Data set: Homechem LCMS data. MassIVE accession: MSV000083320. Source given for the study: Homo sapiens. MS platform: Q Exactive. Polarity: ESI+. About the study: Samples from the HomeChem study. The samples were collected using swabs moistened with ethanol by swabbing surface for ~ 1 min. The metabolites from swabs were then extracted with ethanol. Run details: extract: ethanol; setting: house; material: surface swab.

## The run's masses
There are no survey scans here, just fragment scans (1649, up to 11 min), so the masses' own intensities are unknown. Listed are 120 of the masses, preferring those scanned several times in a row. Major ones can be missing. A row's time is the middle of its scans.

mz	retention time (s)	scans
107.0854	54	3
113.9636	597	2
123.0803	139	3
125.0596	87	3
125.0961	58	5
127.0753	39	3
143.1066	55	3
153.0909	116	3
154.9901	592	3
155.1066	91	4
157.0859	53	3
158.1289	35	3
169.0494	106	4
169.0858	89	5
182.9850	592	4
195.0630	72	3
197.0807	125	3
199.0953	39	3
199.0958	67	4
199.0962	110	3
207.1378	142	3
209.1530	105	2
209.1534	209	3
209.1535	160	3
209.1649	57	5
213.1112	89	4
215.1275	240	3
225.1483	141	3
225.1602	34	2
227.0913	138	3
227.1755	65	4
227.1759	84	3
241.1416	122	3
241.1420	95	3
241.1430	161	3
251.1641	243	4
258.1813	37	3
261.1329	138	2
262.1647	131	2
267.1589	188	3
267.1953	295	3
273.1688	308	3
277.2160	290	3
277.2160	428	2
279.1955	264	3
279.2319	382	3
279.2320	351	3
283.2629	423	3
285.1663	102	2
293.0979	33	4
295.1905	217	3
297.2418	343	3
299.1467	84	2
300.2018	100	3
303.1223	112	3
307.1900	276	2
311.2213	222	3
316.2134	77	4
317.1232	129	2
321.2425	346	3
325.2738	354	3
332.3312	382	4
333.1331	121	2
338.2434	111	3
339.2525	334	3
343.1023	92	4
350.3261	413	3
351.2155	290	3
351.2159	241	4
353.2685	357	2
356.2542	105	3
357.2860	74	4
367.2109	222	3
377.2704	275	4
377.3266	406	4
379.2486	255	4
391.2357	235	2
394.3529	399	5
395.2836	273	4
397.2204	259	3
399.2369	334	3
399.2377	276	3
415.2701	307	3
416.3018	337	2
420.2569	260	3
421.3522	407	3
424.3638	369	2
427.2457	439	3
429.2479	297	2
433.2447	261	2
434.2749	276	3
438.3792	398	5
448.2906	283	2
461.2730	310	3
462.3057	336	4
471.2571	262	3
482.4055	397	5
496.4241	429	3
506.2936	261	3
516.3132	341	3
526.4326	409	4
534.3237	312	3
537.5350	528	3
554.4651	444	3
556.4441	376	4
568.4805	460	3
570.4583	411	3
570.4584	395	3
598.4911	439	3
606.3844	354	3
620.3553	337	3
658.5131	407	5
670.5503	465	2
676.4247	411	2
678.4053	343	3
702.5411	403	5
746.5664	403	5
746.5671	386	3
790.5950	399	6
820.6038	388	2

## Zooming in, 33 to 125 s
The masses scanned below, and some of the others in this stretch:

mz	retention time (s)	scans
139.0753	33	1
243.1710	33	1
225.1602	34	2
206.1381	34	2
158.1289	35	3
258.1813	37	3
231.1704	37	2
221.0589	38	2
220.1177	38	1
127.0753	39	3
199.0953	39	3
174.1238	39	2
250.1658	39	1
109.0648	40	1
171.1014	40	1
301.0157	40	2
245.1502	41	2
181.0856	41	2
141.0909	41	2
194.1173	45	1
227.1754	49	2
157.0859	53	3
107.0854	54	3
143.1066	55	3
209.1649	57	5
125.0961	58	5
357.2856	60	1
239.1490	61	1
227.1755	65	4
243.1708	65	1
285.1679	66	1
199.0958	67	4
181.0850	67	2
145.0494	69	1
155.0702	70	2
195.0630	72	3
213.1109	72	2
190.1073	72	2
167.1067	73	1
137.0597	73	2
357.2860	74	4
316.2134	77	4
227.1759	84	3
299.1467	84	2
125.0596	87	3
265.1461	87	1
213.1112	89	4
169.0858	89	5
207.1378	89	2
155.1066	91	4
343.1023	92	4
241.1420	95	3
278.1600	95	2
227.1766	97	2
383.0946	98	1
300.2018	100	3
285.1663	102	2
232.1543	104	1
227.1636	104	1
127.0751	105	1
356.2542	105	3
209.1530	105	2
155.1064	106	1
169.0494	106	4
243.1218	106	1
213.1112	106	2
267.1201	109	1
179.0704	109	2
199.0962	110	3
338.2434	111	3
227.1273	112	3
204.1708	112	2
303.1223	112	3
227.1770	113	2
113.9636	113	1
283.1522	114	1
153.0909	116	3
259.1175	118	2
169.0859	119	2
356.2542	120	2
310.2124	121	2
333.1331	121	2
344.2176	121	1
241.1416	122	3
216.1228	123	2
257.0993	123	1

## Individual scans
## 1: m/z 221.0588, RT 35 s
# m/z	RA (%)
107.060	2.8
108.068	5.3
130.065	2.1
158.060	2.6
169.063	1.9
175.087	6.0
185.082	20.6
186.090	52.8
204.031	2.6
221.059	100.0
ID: The ion is C10H10ClN4+. A better scan would help confirm this.
Peak assignments: 221.059 C10H10ClN4+ precursor; 186.090 C10H10N4+•; 185.082 C10H9N4+; 108.068 C6H8N2+•; 107.060 C6H7N2+

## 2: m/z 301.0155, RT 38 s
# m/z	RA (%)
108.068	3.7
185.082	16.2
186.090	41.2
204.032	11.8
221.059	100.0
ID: Mass differences fit SO3 to 221.059. Tentative formulas, best first: C10H10ClN4O3S+, score 0.36. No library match.

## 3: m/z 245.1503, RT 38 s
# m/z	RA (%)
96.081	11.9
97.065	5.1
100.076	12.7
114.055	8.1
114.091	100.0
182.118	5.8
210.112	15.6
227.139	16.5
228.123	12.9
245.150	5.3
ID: Ion C11H21N2O4+, likely [M+H]+ of C11H20N2O4; structure open.
Peak assignments: 245.150 C11H21N2O4+ precursor; 228.123 C11H18NO4+; 227.139 C11H19N2O3+; 210.112 C11H16NO3+; 182.118 C10H16NO2+; 114.091 C6H12NO+; 114.055 C5H8NO2+; 100.076 C5H10NO+; 97.065 C6H9O+; 96.081 C6H10N+

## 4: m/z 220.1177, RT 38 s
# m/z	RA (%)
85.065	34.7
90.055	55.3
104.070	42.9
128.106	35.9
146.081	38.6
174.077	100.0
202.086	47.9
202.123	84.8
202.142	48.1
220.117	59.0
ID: Ion C9H18NO5+, likely [M+H]+ of C9H17NO5; structure open.

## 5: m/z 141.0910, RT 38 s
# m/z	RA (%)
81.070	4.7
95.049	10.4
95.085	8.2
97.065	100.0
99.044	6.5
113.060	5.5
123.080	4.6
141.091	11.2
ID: The ion is C8H13O2+.
Peak assignments: 141.091 C8H13O2+ precursor; 123.080 C8H11O+; 113.060 C6H9O2+; 99.044 C5H7O2+; 97.065 C6H9O+; 95.085 C7H11+; 95.049 C6H7O+; 81.070 C6H9+

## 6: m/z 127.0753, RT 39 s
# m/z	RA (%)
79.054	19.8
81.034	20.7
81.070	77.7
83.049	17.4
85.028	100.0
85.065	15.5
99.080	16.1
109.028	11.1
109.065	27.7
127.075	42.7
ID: The ion is C7H11O2+.
Peak assignments: 127.075 C7H11O2+ precursor; 109.065 C7H9O+; 99.080 C6H11O+; 85.065 C5H9O+; 85.028 C4H5O2+; 83.049 C5H7O+; 81.070 C6H9+; 81.034 C5H5O+; 79.054 C6H7+

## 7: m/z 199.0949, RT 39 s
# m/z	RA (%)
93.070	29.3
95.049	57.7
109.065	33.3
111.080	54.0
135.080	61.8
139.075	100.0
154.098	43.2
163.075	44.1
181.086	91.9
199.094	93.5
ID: Fragments with one fitting formula: 154.098 C7H12N3O+, 135.080 C9H11O+, 111.080 C7H11O+, 109.065 C7H9O+, 95.049 C6H7O+, 93.070 C7H9+. No confident formula. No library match.

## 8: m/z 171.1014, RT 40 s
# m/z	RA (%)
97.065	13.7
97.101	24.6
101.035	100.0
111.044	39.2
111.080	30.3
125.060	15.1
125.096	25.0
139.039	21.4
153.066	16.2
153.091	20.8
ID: Ion C9H15O3+, likely [M+H]+ of C9H14O3; structure open.
Peak assignments: 153.091 C9H13O2+; 125.060 C7H9O2+; 111.080 C7H11O+; 111.044 C6H7O2+; 97.101 C7H13+; 97.065 C6H9O+
Structure candidates for C9H14O3 [M+H]+, most likely first: 4-hydroxybut-2-enyl 2-methylbut-2-enoate, CC=C(C)C(=O)OCC=CCO (0.16); 4-hydroxybut-2-enyl 3-methylbut-2-enoate, CC(C)=CC(=O)OCC=CCO (0.06); something else (0.78)

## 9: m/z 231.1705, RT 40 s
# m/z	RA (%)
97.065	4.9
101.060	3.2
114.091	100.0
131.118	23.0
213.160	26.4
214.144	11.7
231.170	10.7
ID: The ion is C11H23N2O3+.
Peak assignments: 231.170 C11H23N2O3+ precursor; 214.144 C11H20NO3+; 213.160 C11H21N2O2+; 131.118 C6H15N2O+; 114.091 C6H12NO+; 97.065 C6H9O+
Structure candidates for C11H22N2O3 [M+H]+, most likely first: 6-(5-hydroxypentanoylamino)hexanamide, NC(=O)CCCCCNC(=O)CCCCO (0.25); something else (0.75)

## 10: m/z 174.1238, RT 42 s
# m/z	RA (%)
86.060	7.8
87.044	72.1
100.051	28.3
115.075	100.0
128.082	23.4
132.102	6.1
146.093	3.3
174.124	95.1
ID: Ion C7H16N3O2+, likely [M+H]+ of C7H15N3O2; structure open. Class: Carboxylic acids and derivatives.
Peak assignments: 174.124 C7H16N3O2+ precursor; 132.102 C6H14NO2+; 128.082 C5H10N3O+; 115.075 C6H11O2+; 100.051 C3H6N3O+; 87.044 C4H7O2+; 86.060 C4H8NO+
Structure candidates for C7H15N3O2 [M+H]+, most likely first: ethyl 4-(diaminomethylideneamino)butanoate, CCOC(=O)CCCNC(=N)N (in silico) (0.17); something else (0.83)

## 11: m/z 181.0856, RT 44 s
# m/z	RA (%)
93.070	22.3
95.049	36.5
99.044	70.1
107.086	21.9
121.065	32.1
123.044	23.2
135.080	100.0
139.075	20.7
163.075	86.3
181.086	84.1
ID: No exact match. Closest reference: 3,4-dihydroxyphenylglycol, OCC(O)c1ccc(O)c(O)c1 ([M+H-H2O]+ 153.0546), shifted by +28.0313 (+C2H4). That gives C10H13O3+. The scaffold is a hypothesis.
Peak assignments: 181.086 C10H13O3+ precursor; 163.075 C10H11O2+; 139.075 C8H11O2+; 135.080 C9H11O+; 123.044 C7H7O2+; 121.065 C8H9O+; 107.086 C8H11+; 95.049 C6H7O+; 93.070 C7H9+

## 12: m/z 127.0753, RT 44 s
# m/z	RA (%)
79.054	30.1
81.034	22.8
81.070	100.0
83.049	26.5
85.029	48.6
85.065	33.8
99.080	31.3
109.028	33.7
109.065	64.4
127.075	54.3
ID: The ion is C7H11O2+.
Peak assignments: 127.075 C7H11O2+ precursor; 109.065 C7H9O+; 99.080 C6H11O+; 85.065 C5H9O+; 85.029 C4H5O2+; 83.049 C5H7O+; 81.070 C6H9+; 81.034 C5H5O+; 79.054 C6H7+

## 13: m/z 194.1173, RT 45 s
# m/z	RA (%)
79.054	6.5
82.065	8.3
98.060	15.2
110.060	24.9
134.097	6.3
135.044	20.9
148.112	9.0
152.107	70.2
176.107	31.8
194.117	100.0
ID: The ion is C11H16NO2+.
Peak assignments: 194.117 C11H16NO2+ precursor; 176.107 C11H14NO+; 152.107 C9H14NO+; 148.112 C10H14N+; 135.044 C8H7O2+; 134.097 C9H12N+; 110.060 C6H8NO+; 98.060 C5H8NO+; 82.065 C5H8N+; 79.054 C6H7+

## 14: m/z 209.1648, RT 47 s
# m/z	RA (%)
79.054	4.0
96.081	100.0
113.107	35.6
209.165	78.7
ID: The ion is C12H21N2O+.
Peak assignments: 209.165 C12H21N2O+ precursor; 113.107 C6H13N2+; 96.081 C6H10N+; 79.054 C6H7+
Structure candidates for C12H20N2O [M+H]+, most likely first: 1-(3,4,5,6-tetrahydro-2H-azepin-7-yl)azepan-2-one, O=C1CCCCCN1C1=NCCCCC1 (0.12); something else (0.88)

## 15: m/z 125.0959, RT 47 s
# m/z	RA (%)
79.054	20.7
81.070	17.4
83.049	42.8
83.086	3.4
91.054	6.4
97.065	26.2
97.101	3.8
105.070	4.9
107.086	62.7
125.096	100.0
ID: The ion is C8H13O+. Class: Organooxygen compounds.
Peak assignments: 107.086 C8H11+; 97.101 C7H13+; 97.065 C6H9O+; 91.054 C7H7+; 83.086 C6H11+; 83.049 C5H7O+; 81.070 C6H9+; 79.054 C6H7+

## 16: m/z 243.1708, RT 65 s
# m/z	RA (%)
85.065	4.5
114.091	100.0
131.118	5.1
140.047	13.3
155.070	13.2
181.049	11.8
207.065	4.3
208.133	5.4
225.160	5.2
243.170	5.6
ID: Tentative formulas, best first: C12H23N2O3+, score 0.74. The first would be C12H22N2O3 as [M+H]+. If C12H23N2O3+: assigned ions: 225.160 C12H21N2O2+, 208.133 C12H18NO2+, 155.070 C8H11O3+, 131.118 C6H15N2O+, 114.091 C6H12NO+, 85.065 C5H9O+. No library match.

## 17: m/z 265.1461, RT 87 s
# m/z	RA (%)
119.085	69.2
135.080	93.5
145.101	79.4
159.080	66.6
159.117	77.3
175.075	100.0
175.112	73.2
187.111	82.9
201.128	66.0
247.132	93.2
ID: Fragments with one fitting formula: 159.117 C12H15+, 145.101 C11H13+, 119.085 C9H11+. No confident formula. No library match.

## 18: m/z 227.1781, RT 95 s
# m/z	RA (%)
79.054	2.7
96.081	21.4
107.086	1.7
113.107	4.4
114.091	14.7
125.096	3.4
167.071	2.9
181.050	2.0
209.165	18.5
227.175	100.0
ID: Possibly a dimer of the ion at 114.091. Fragments with one fitting formula: 107.086 C8H11+, 79.054 C6H7+. No confident formula. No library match.

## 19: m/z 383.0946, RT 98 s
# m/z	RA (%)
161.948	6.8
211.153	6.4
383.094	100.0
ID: Best ion formula, uncertain: C15H20NaO10+. A better scan would help confirm this.

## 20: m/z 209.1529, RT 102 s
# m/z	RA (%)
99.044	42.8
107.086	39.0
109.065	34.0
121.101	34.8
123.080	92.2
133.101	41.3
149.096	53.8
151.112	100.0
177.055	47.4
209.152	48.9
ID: Ion C13H21O2+, likely [M+H]+ of C13H20O2; structure open.
Peak assignments: 209.152 C13H21O2+ precursor; 151.112 C10H15O+; 149.096 C10H13O+; 133.101 C10H13+; 123.080 C8H11O+; 121.101 C9H13+; 109.065 C7H9O+; 107.086 C8H11+; 99.044 C5H7O2+

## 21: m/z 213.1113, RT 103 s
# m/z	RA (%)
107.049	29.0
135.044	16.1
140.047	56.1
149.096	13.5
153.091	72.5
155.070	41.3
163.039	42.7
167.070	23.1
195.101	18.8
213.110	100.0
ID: Mass differences fit H2O to 195.101, C2H6O to 167.070, C2H4O2 to 153.091, CH2O2 + H2O to 149.096. Fragments with one fitting formula: 155.070 C8H11O3+, 149.096 C10H13O+, 107.049 C7H7O+. No confident formula. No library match.

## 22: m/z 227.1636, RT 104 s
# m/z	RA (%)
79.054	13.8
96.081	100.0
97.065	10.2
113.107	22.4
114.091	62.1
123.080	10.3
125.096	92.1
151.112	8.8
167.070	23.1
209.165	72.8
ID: Best ion formula, uncertain: C13H23O3+.

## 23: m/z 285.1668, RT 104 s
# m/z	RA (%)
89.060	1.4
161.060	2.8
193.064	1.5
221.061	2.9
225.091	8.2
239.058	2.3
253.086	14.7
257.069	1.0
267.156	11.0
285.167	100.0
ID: Mass differences fit H2O to 267.156. Fragments with one fitting formula: 89.060 C4H9O2+. No confident formula. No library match.

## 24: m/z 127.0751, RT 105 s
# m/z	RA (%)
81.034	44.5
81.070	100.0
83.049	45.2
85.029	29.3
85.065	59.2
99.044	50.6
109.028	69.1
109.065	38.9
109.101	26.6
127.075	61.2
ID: Ion C7H11O2+, likely [M+H]+ of C7H10O2; structure open.
Peak assignments: 127.075 C7H11O2+ precursor; 109.065 C7H9O+; 99.044 C5H7O2+; 85.065 C5H9O+; 85.029 C4H5O2+; 83.049 C5H7O+; 81.070 C6H9+; 81.034 C5H5O+
Structure candidates for C7H10O2 [M+H]+, most likely first: 2-(Ethoxymethyl)furan, CCOCc1ccco1 (0.18); 5-methylhex-4-ene-2,3-dione, CC(=O)C(=O)C=C(C)C (0.11); 5-methyl-3-oxohex-4-enal, CC(C)=CC(=O)CC=O (0.03); something else (0.68)

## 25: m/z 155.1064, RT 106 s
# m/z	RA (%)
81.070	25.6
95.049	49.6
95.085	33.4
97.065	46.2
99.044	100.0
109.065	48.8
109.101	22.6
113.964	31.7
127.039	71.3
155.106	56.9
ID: Ion C9H15O2+, likely [M+H]+ of C9H14O2; structure open.
Peak assignments: 155.106 C9H15O2+ precursor; 109.101 C8H13+; 109.065 C7H9O+; 99.044 C5H7O2+; 97.065 C6H9O+; 95.085 C7H11+; 95.049 C6H7O+; 81.070 C6H9+

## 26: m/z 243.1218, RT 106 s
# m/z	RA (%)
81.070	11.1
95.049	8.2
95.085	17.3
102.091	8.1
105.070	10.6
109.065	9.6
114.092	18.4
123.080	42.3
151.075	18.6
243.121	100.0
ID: [M+Na]+ of C11H16N4O; best candidate, uncertain: Lidamidine, CNC(=N)NC(=O)Nc1c(C)cccc1C. A better scan would help confirm this.
Peak assignments: 243.121 C11H16N4NaO+ precursor; 123.080 C8H11O+; 114.092 C6H12NO+; 109.065 C7H9O+; 105.070 C8H9+; 102.091 C5H12NO+; 95.085 C7H11+; 95.049 C6H7O+; 81.070 C6H9+
Structure candidates for C11H16N4O [M+Na]+, most likely first: Lidamidine, CNC(=N)NC(=O)Nc1c(C)cccc1C (0.56); something else (0.44)

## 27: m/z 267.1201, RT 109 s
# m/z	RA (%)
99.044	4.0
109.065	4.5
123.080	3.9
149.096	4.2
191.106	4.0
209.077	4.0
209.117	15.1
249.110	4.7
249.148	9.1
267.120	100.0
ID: Ion C12H20NaO5+, likely [M+Na]+ of C12H20O5; structure open.
Peak assignments: 267.120 C12H20NaO5+ precursor; 249.110 C12H18NaO4+; 209.117 C12H17O3+; 209.077 C9H14NaO4+; 191.106 C12H15O2+; 149.096 C10H13O+; 123.080 C8H11O+; 109.065 C7H9O+; 99.044 C5H7O2+

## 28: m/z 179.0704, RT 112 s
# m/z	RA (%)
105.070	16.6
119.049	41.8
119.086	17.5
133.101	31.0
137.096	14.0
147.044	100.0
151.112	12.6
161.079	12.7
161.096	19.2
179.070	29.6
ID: Tentatively Methyl 4-hydroxycinnamate, COC(=O)C=Cc1ccc(O)cc1 or a related isomer (C10H10O3, [M+H]+).
Peak assignments: 179.070 C10H11O3+ precursor; 147.044 C9H7O2+; 119.049 C8H7O+; 105.070 C8H9+
Structure candidates for C10H10O3 [M+H]+, most likely first: Methyl 4-hydroxycinnamate, COC(=O)C=Cc1ccc(O)cc1 (0.34); Coniferyl aldehyde, COc1cc(C=CC=O)ccc1O (0.07); something else (0.59)

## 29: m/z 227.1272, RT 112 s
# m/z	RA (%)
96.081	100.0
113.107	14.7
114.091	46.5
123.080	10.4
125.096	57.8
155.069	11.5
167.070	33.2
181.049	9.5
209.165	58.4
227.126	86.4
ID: The ion is C12H19O4+. A better scan would help confirm this.

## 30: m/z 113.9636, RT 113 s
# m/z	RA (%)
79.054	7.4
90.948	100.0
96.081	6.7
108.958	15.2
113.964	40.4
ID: No confident formula. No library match.

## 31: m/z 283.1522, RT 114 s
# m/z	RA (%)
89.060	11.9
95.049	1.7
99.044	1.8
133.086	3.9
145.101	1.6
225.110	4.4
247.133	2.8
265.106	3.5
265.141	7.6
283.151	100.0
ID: Best ion formula, uncertain: C13H24NaO5+. A better scan would help confirm this.
Peak assignments: 283.151 C13H24NaO5+ precursor; 265.141 C13H22NaO4+; 225.110 C10H18NaO4+; 145.101 C11H13+; 133.086 C6H13O3+; 99.044 C5H7O2+; 95.049 C6H7O+; 89.060 C4H9O2+

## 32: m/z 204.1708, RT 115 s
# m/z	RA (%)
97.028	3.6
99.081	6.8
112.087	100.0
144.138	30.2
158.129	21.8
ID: Best ion formula, uncertain: C9H22N3O2+.
Peak assignments: 158.129 C7H16N3O+; 144.138 C8H18NO+; 112.087 C5H10N3+; 99.081 C6H11O+
Structure candidates for C9H21N3O2 [M+H]+, most likely first: 2-(4,4-diethoxybutyl)guanidine, CCOC(CCCN=C(N)N)OCC (0.42); something else (0.58)

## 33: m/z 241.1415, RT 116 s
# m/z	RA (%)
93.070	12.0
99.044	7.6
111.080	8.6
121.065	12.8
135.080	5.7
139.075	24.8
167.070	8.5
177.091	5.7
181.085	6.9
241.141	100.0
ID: Fragments with one fitting formula: 135.080 C9H11O+, 121.065 C8H9O+, 111.080 C7H11O+, 99.044 C5H7O2+, 93.070 C7H9+. No confident formula. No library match.

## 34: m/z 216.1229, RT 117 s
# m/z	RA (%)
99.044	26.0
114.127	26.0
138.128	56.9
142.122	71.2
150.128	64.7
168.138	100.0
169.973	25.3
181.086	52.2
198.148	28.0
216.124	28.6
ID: The ion is C10H18NO4+.
Peak assignments: 216.124 C10H18NO4+ precursor; 181.086 C10H13O3+; 99.044 C5H7O2+

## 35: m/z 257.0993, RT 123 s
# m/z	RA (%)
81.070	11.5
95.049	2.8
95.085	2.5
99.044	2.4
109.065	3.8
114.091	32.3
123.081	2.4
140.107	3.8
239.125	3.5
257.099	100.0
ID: Best ion formula, uncertain: C10H18NaO6+. This ion alone may not settle the call.

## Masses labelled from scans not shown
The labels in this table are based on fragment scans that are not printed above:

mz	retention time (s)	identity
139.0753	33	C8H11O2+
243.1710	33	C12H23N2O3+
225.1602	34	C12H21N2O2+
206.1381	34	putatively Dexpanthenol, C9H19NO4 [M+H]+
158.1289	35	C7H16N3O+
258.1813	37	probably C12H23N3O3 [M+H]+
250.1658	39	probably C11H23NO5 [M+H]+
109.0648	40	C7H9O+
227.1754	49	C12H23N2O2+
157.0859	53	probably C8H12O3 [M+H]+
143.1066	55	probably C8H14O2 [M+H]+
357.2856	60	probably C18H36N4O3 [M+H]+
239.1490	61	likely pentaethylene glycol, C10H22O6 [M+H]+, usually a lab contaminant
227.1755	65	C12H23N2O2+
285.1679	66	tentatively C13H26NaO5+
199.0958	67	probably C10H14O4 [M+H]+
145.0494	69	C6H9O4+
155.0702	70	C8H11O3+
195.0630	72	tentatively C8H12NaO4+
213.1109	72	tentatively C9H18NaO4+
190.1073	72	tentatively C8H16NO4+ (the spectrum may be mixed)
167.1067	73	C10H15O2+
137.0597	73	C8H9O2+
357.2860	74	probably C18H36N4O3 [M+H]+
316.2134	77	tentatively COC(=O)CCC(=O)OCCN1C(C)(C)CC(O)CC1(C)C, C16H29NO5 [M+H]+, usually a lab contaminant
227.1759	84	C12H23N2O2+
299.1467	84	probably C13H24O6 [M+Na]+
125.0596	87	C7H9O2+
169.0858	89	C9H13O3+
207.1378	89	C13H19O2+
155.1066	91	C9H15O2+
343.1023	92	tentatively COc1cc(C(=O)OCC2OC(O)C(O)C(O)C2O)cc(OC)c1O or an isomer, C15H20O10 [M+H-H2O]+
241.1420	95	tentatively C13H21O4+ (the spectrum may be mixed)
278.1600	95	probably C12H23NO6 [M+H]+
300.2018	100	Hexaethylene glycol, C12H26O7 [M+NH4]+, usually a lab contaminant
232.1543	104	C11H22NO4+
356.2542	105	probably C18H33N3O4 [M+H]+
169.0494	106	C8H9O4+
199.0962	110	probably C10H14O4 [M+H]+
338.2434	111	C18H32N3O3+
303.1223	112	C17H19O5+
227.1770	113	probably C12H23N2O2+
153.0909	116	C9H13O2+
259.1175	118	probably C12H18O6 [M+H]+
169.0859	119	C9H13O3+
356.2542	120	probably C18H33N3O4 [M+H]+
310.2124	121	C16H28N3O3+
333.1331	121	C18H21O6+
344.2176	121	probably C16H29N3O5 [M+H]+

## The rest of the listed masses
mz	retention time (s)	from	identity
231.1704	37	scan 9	C11H23N2O3+
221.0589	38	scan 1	probably C10H10ClN4+
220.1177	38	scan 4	probably C9H17NO5 [M+H]+
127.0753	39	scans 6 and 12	C7H11O2+
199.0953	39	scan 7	unknown
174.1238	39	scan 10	probably C7H15N3O2 [M+H]+
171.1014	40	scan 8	probably C9H14O3 [M+H]+
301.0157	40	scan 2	unknown
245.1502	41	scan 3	probably C11H20N2O4 [M+H]+
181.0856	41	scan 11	C10H13O3+
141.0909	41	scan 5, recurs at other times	C8H13O2+ (perhaps background, or a peak's tail)
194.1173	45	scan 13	C11H16NO2+
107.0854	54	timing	probably [M+H-2H2O]+ of the molecule that gives 143.1066 (C8H14O2)
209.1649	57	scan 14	C12H21N2O+
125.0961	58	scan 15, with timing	probably [M+H-H2O]+ of the molecule that gives 143.1066 (C8H14O2)
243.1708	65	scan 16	unknown
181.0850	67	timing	probably [M+H-H2O]+ of the molecule that gives 199.0958 (C10H14O4)
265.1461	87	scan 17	unknown
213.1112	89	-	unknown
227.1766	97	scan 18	unknown
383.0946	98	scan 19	tentatively C15H20NaO10+
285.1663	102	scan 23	unknown
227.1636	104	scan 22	tentatively C13H23O3+
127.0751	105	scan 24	probably C7H10O2 [M+H]+
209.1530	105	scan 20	probably C13H20O2 [M+H]+
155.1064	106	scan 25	probably C9H14O2 [M+H]+
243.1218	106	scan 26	tentatively Lidamidine, C11H16N4O [M+Na]+
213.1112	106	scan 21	unknown
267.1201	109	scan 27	probably C12H20O5 [M+Na]+
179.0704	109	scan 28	tentatively Methyl 4-hydroxycinnamate or an isomer, C10H10O3 [M+H]+
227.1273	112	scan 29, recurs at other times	probably C12H19O4+ (perhaps background, or a peak's tail)
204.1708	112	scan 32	tentatively C9H22N3O2+
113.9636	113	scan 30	unknown
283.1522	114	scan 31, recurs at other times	tentatively C13H24NaO5+ (perhaps background, or a peak's tail)
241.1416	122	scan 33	unknown
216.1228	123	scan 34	C10H18NO4+
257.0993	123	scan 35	tentatively C10H18NaO6+

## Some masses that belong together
- At 55 s, 3 masses probably come from one molecule, C8H14O2: 143.1066 [M+H]+, 125.0961 [M+H-H2O]+ and 107.0854 [M+H-2H2O]+.
- At 67 s, 2 masses probably come from one molecule, C10H14O4: 199.0958 [M+H]+ and 181.0850 [M+H-H2O]+.